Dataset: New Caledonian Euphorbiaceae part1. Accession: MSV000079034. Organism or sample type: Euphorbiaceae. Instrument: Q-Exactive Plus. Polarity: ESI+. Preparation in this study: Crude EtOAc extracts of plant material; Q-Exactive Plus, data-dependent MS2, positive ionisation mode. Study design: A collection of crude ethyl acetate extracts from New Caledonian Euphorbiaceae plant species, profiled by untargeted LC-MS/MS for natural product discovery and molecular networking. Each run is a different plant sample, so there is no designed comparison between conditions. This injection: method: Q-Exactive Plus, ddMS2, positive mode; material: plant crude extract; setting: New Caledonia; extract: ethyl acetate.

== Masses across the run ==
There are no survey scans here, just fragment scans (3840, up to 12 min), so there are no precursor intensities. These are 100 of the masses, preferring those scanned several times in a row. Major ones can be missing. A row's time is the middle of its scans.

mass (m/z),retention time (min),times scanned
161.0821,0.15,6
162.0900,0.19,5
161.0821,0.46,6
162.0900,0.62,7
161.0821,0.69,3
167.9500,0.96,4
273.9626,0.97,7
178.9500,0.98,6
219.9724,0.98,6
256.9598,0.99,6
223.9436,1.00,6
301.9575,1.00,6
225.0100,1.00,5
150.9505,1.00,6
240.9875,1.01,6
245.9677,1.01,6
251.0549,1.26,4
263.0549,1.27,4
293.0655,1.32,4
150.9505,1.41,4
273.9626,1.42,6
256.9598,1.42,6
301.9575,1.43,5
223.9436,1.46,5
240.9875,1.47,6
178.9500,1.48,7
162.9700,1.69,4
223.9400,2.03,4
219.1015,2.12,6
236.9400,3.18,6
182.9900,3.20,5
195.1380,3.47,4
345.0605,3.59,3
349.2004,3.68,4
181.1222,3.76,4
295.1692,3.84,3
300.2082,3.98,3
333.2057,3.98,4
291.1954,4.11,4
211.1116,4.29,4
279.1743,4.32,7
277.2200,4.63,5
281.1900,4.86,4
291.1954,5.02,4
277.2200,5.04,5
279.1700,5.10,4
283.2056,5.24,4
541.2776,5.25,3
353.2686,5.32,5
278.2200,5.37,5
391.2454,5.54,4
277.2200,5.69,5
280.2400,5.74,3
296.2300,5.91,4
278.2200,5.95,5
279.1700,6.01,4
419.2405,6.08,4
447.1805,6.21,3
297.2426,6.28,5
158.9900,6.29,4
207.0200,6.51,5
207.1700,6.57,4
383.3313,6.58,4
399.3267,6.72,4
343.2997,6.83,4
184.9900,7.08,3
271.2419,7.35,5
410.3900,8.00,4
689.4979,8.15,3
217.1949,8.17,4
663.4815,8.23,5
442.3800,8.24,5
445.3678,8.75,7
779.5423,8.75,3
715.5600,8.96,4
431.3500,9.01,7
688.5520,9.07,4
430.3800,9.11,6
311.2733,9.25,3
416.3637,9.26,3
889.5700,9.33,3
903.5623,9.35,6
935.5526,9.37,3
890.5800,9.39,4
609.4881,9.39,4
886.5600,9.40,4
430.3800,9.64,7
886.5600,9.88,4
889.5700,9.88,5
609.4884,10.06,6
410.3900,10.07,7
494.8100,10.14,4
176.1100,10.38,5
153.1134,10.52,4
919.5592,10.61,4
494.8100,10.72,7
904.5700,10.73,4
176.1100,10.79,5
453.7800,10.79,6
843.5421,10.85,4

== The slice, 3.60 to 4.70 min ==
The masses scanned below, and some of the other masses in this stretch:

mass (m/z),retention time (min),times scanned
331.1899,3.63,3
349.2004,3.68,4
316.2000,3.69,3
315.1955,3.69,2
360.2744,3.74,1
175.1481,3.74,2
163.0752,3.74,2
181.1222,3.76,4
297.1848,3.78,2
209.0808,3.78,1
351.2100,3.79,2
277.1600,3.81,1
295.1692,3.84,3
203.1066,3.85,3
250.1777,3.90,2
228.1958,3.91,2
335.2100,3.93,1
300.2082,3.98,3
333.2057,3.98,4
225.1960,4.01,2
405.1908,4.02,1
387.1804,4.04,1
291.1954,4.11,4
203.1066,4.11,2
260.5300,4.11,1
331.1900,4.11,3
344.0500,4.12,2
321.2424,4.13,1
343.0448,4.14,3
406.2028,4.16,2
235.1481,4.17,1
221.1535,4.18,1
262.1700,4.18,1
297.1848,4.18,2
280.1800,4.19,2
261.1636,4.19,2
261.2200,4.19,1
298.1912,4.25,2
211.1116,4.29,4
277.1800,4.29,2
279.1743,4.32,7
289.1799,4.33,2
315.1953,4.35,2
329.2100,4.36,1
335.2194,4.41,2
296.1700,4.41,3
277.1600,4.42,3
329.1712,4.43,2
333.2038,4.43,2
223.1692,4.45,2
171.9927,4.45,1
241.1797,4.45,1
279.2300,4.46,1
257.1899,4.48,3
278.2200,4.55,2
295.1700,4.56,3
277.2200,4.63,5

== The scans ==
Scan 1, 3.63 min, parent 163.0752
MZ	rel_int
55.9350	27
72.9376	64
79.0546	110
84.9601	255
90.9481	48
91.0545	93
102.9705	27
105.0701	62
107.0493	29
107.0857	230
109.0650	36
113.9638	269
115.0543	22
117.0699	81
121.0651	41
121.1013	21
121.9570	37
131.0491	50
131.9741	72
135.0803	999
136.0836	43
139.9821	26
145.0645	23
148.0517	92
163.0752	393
Small ions: 135.0803 C9H11O+, 117.0699 C9H9+, 107.0857 C8H11+, 105.0701 C8H9+, 91.0545 C7H7+, 79.0546 C6H7+.

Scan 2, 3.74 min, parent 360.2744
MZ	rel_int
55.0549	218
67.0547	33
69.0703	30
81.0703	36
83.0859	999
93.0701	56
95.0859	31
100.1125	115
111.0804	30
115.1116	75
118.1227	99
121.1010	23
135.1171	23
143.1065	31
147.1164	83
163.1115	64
Small ions: 147.1164 C11H15+, 118.1227 C6H16NO+, 115.1116 C7H15O+, 100.1125 C6H14N+, 93.0701 C7H9+, 83.0859 C6H11+, 55.0549 C4H7+.

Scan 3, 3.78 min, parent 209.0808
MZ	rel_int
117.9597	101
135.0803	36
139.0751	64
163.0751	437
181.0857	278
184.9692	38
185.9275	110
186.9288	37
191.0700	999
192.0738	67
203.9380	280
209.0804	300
Tentative: Pyrenocine A (C11H12O4, [M+H]+), CC=CC(=O)c1c(OC)cc(=O)oc1C, or a close isomer.
Peak formulas, by exact mass:
  135.0803: C9H11O+ (loss of C2H2O3)
  139.0751: C8H11O2+ (loss of C3H2O2)
  163.0751: C10H11O2+ (loss of CH2O2)
  181.0857: C10H13O3+ (loss of CO)
  191.0700: C11H11O3+ (loss of H2O)
  209.0804: C11H13O4+ (precursor)

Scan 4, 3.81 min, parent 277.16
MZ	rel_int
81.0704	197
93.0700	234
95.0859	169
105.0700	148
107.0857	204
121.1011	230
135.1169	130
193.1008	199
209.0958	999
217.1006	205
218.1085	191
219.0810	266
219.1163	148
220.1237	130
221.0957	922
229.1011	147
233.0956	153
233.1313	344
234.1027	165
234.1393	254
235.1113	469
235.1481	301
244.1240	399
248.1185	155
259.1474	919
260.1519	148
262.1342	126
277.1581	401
Small ions: 107.0857 C8H11+, 105.0700 C8H9+, 95.0859 C7H11+, 93.0700 C7H9+, 81.0704 C6H9+.

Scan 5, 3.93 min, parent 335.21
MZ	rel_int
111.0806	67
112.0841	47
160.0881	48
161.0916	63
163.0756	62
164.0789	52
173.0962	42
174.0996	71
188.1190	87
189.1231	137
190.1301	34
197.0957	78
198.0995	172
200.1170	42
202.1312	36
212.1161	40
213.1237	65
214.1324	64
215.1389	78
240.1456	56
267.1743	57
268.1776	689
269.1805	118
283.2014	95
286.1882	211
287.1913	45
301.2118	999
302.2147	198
Small ions: 161.0916 C6H13N2O3+, 111.0806 C7H11O+.

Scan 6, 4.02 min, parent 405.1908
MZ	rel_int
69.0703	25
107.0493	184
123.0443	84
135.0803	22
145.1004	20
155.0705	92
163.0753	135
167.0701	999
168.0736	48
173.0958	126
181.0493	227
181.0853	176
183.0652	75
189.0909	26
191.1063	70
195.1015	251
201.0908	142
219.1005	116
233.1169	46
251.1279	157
Putatively Fragransin B2 (C22H28O7, [M+H]+): COc1cc(C2OC(c3cc(OC)c(O)c(OC)c3)C(C)C2C)cc(OC)c1O.
Peak formulas, by exact mass:
  69.0703: C5H9+
  107.0493: C7H7O+
  123.0443: C7H7O2+
  135.0803: C9H11O+
  145.1004: C11H13+
  155.0705: C8H11O3+ from *c1cc(OC)c(O)c(OC)c1
  163.0753: C10H11O2+
  167.0701: C9H11O3+
  173.0958: C12H13O+
  181.0493: C9H9O4+
  181.0853: C10H13O3+
  183.0652: C9H11O4+
  189.0909: C12H13O2+
  191.1063: C12H15O2+
  195.1015: C11H15O3+
  201.0908: C13H13O2+
  233.1169: C14H17O3+
  251.1279: C14H19O4+ from *C1OC(c2cc(OC)c(O)c(OC)c2)C(C)C1C

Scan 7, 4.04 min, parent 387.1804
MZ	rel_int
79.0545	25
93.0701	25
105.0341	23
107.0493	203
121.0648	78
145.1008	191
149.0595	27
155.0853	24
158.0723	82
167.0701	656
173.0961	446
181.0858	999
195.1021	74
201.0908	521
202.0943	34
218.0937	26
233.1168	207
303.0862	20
Appears at about the same time as scan 6, and the two masses fit one molecule, C22H28O7, as [M+H]+ there and [M+H-H2O]+ here. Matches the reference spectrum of Fragransin B2. Formula C22H28O7, ion [M+H-H2O]+, structure COc1cc(C2OC(c3cc(OC)c(O)c(OC)c3)C(C)C2C)cc(OC)c1O.
Peak formulas, by exact mass:
  107.0493: C7H7O+
  121.0648: C8H9O+
  145.1008: C11H13+
  167.0701: C9H11O3+
  173.0961: C12H13O+
  181.0858: C10H13O3+
  195.1021: C11H15O3+
  201.0908: C13H13O2+
  233.1168: C14H17O3+

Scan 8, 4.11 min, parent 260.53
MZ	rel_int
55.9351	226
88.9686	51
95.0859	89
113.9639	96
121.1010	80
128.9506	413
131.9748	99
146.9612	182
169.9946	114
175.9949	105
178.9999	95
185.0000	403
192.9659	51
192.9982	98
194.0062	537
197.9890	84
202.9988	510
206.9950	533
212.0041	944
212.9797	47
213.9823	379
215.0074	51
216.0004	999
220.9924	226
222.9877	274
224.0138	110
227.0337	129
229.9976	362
Unassigned.

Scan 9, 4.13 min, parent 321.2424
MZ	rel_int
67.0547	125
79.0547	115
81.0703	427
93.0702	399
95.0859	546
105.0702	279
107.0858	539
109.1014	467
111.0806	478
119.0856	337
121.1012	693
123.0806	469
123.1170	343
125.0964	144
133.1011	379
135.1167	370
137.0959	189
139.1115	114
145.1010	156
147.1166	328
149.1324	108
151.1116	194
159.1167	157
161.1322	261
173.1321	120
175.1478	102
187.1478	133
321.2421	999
[M+H]+ of C20H32O3. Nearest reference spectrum Grindelic acid, CC1=CCC2C(C)(C)CCCC2(C)C12CCC(C)(CC(=O)O)O2; the fit is partial, so an isomer is as likely.
Peak formulas, by exact mass:
  67.0547: C5H7+
  79.0547: C6H7+
  81.0703: C6H9+
  93.0702: C7H9+
  95.0859: C7H11+
  105.0702: C8H9+
  107.0858: C8H11+
  109.1014: C8H13+
  111.0806: C7H11O+
  119.0856: C9H11+
  123.0806: C8H11O+
  137.0959: C9H13O+
  145.1010: C11H13+
  147.1166: C11H15+
  149.1324: C11H17+
  159.1167: C12H15+
  161.1322: C12H17+
  173.1321: C13H17+
  175.1478: C13H19+
  187.1478: C14H19+
  321.2421: C20H33O3+ (precursor)

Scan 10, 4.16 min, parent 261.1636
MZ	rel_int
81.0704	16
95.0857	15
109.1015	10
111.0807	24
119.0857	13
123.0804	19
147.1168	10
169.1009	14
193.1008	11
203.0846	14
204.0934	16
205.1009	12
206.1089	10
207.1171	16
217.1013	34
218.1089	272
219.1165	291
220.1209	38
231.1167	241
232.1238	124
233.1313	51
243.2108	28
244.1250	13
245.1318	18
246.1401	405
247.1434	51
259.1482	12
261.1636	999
Small ions: 111.0807 C7H11O+.

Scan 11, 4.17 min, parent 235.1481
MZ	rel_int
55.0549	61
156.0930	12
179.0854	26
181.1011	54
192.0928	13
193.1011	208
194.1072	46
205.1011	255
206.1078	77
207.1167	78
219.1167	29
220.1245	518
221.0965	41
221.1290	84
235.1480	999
Small ions: 55.0549 C4H7+.

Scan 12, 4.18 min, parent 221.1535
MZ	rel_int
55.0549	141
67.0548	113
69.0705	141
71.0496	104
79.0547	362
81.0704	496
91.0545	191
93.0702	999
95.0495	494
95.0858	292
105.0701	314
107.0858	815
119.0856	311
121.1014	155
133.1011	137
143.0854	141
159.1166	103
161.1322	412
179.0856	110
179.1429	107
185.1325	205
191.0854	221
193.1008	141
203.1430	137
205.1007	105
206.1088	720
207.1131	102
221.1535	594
Small ions: 161.1322 C12H17+, 159.1166 C12H15+, 119.0856 C9H11+, 107.0858 C8H11+, 105.0701 C8H9+, 95.0858 C7H11+, 95.0495 C6H7O+, 93.0702 C7H9+, 91.0545 C7H7+, 81.0704 C6H9+, 79.0547 C6H7+, 71.0496 C4H7O+, 69.0705 C5H9+, 67.0548 C5H7+, 55.0549 C4H7+.

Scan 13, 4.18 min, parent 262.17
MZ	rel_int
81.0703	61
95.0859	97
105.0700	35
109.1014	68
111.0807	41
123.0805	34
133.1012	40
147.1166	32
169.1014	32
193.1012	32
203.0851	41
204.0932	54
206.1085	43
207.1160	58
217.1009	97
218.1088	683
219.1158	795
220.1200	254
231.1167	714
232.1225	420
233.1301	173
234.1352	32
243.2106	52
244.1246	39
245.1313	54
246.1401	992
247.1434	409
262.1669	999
Small ions: 109.1014 C8H13+, 95.0859 C7H11+, 81.0703 C6H9+.

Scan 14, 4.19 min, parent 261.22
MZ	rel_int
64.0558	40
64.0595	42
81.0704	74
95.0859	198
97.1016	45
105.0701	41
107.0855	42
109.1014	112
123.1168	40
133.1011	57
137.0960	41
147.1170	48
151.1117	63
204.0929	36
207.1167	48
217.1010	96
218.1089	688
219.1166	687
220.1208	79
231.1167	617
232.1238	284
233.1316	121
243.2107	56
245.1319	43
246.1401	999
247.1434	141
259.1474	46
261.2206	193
Small ions: 151.1117 C10H15O+, 109.1014 C8H13+, 95.0859 C7H11+, 81.0704 C6H9+.

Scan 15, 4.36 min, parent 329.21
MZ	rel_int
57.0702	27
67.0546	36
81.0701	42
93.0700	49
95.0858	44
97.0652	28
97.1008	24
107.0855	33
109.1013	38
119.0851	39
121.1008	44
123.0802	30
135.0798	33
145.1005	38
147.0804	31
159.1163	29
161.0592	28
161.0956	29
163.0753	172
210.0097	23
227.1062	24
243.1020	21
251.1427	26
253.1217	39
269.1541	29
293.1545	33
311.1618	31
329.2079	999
Small ions: 119.0851 C9H11+, 109.1013 C8H13+, 107.0855 C8H11+, 97.1008 C7H13+, 97.0652 C6H9O+, 95.0858 C7H11+, 93.0700 C7H9+, 81.0701 C6H9+, 67.0546 C5H7+, 57.0702 C4H9+.

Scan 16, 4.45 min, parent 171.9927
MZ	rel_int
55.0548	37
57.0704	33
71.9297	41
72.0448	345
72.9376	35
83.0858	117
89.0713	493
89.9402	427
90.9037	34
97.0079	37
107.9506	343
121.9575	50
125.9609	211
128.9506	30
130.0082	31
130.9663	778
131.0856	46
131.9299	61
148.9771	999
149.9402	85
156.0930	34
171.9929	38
Likely inorganic or metal-containing ion. (p = 0.80)

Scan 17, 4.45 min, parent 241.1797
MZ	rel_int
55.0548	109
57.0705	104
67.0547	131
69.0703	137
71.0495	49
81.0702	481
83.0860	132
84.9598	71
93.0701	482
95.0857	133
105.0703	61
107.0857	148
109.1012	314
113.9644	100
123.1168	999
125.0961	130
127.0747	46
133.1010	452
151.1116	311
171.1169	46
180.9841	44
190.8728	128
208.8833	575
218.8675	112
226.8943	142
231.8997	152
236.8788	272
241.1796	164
Small ions: 151.1116 C10H15O+, 125.0961 C8H13O+, 123.1168 C9H15+, 109.1012 C8H13+, 107.0857 C8H11+, 95.0857 C7H11+, 93.0701 C7H9+, 83.0860 C6H11+, 81.0702 C6H9+, 69.0703 C5H9+, 67.0547 C5H7+, 57.0705 C4H9+, 55.0548 C4H7+.

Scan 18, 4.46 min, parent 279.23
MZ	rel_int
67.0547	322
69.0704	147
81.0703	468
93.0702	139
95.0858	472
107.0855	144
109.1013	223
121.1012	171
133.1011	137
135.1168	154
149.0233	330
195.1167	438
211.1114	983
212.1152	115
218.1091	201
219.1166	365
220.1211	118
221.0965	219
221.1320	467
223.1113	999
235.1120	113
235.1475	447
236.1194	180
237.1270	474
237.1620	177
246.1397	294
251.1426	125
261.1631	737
Small ions: 109.1013 C8H13+, 107.0855 C8H11+, 69.0704 C5H9+, 67.0547 C5H7+.

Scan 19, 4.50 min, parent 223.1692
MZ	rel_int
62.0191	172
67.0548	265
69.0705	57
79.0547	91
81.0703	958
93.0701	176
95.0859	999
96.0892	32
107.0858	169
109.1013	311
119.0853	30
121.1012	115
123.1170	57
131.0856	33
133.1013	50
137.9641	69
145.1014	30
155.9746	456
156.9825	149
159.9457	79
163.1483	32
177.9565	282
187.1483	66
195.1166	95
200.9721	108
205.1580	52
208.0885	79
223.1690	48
Small ions: 123.1170 C9H15+, 109.1013 C8H13+, 107.0858 C8H11+, 95.0859 C7H11+, 93.0701 C7H9+, 81.0703 C6H9+, 79.0547 C6H7+, 69.0705 C5H9+, 67.0548 C5H7+.

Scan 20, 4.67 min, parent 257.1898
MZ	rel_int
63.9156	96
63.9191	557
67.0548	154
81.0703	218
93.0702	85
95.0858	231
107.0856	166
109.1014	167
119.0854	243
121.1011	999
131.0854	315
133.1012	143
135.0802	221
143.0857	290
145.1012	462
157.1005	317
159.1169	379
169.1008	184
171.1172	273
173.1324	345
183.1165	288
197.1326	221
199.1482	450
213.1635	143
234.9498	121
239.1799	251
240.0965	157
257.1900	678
Small ions: 173.1324 C13H17+, 171.1172 C13H15+, 169.1008 C13H13+, 159.1169 C12H15+, 145.1012 C11H13+, 143.0857 C11H11+, 131.0854 C10H11+, 119.0854 C9H11+, 109.1014 C8H13+, 107.0856 C8H11+, 95.0858 C7H11+, 93.0702 C7H9+, 81.0703 C6H9+, 67.0548 C5H7+.

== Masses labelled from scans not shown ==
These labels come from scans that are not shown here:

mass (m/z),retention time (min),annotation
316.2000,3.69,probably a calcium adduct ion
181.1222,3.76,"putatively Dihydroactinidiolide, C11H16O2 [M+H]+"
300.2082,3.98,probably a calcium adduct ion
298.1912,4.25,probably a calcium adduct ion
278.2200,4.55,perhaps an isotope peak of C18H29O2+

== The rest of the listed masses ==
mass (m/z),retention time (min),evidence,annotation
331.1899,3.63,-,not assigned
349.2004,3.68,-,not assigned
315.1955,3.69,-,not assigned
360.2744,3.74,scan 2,not assigned
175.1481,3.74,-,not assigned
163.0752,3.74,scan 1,not assigned
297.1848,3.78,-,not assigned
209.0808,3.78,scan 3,"tentatively Pyrenocine A or an isomer, C11H12O4 [M+H]+"
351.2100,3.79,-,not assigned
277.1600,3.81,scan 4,not assigned
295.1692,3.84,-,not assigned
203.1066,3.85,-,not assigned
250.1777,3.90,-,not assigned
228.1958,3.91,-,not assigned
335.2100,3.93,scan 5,not assigned
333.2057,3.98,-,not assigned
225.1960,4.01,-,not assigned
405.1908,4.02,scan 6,"putatively Fragransin B2, C22H28O7 [M+H]+"
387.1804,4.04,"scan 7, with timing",probably [M+H-H2O]+ of the molecule that gives 405.1908 (putatively Fragransin B2)
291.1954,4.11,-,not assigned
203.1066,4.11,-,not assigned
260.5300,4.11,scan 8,not assigned
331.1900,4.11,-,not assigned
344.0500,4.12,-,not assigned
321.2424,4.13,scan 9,"tentatively Grindelic acid or an isomer, C20H32O3 [M+H]+"
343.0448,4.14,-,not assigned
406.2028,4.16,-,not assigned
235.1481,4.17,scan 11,not assigned
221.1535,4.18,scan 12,not assigned
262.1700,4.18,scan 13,not assigned
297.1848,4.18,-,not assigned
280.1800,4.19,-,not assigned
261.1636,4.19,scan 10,not assigned
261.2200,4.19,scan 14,not assigned
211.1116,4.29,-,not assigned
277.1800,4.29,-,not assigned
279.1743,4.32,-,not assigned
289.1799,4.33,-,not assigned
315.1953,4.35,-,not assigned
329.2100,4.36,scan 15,not assigned
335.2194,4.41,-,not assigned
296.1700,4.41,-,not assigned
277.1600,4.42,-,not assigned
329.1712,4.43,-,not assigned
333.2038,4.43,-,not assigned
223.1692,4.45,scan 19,not assigned
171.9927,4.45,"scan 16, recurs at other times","probably an inorganic or metal-containing ion (perhaps background, or a peak's tail)"
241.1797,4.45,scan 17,not assigned
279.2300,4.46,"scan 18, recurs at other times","not assigned (perhaps background, or a peak's tail)"
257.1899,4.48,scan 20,not assigned
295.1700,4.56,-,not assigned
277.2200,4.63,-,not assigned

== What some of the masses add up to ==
- At 4.02 min, 2 masses probably come from one molecule, putatively Fragransin B2 (C22H28O7): 405.1908 [M+H]+ and 387.1804 [M+H-H2O]+.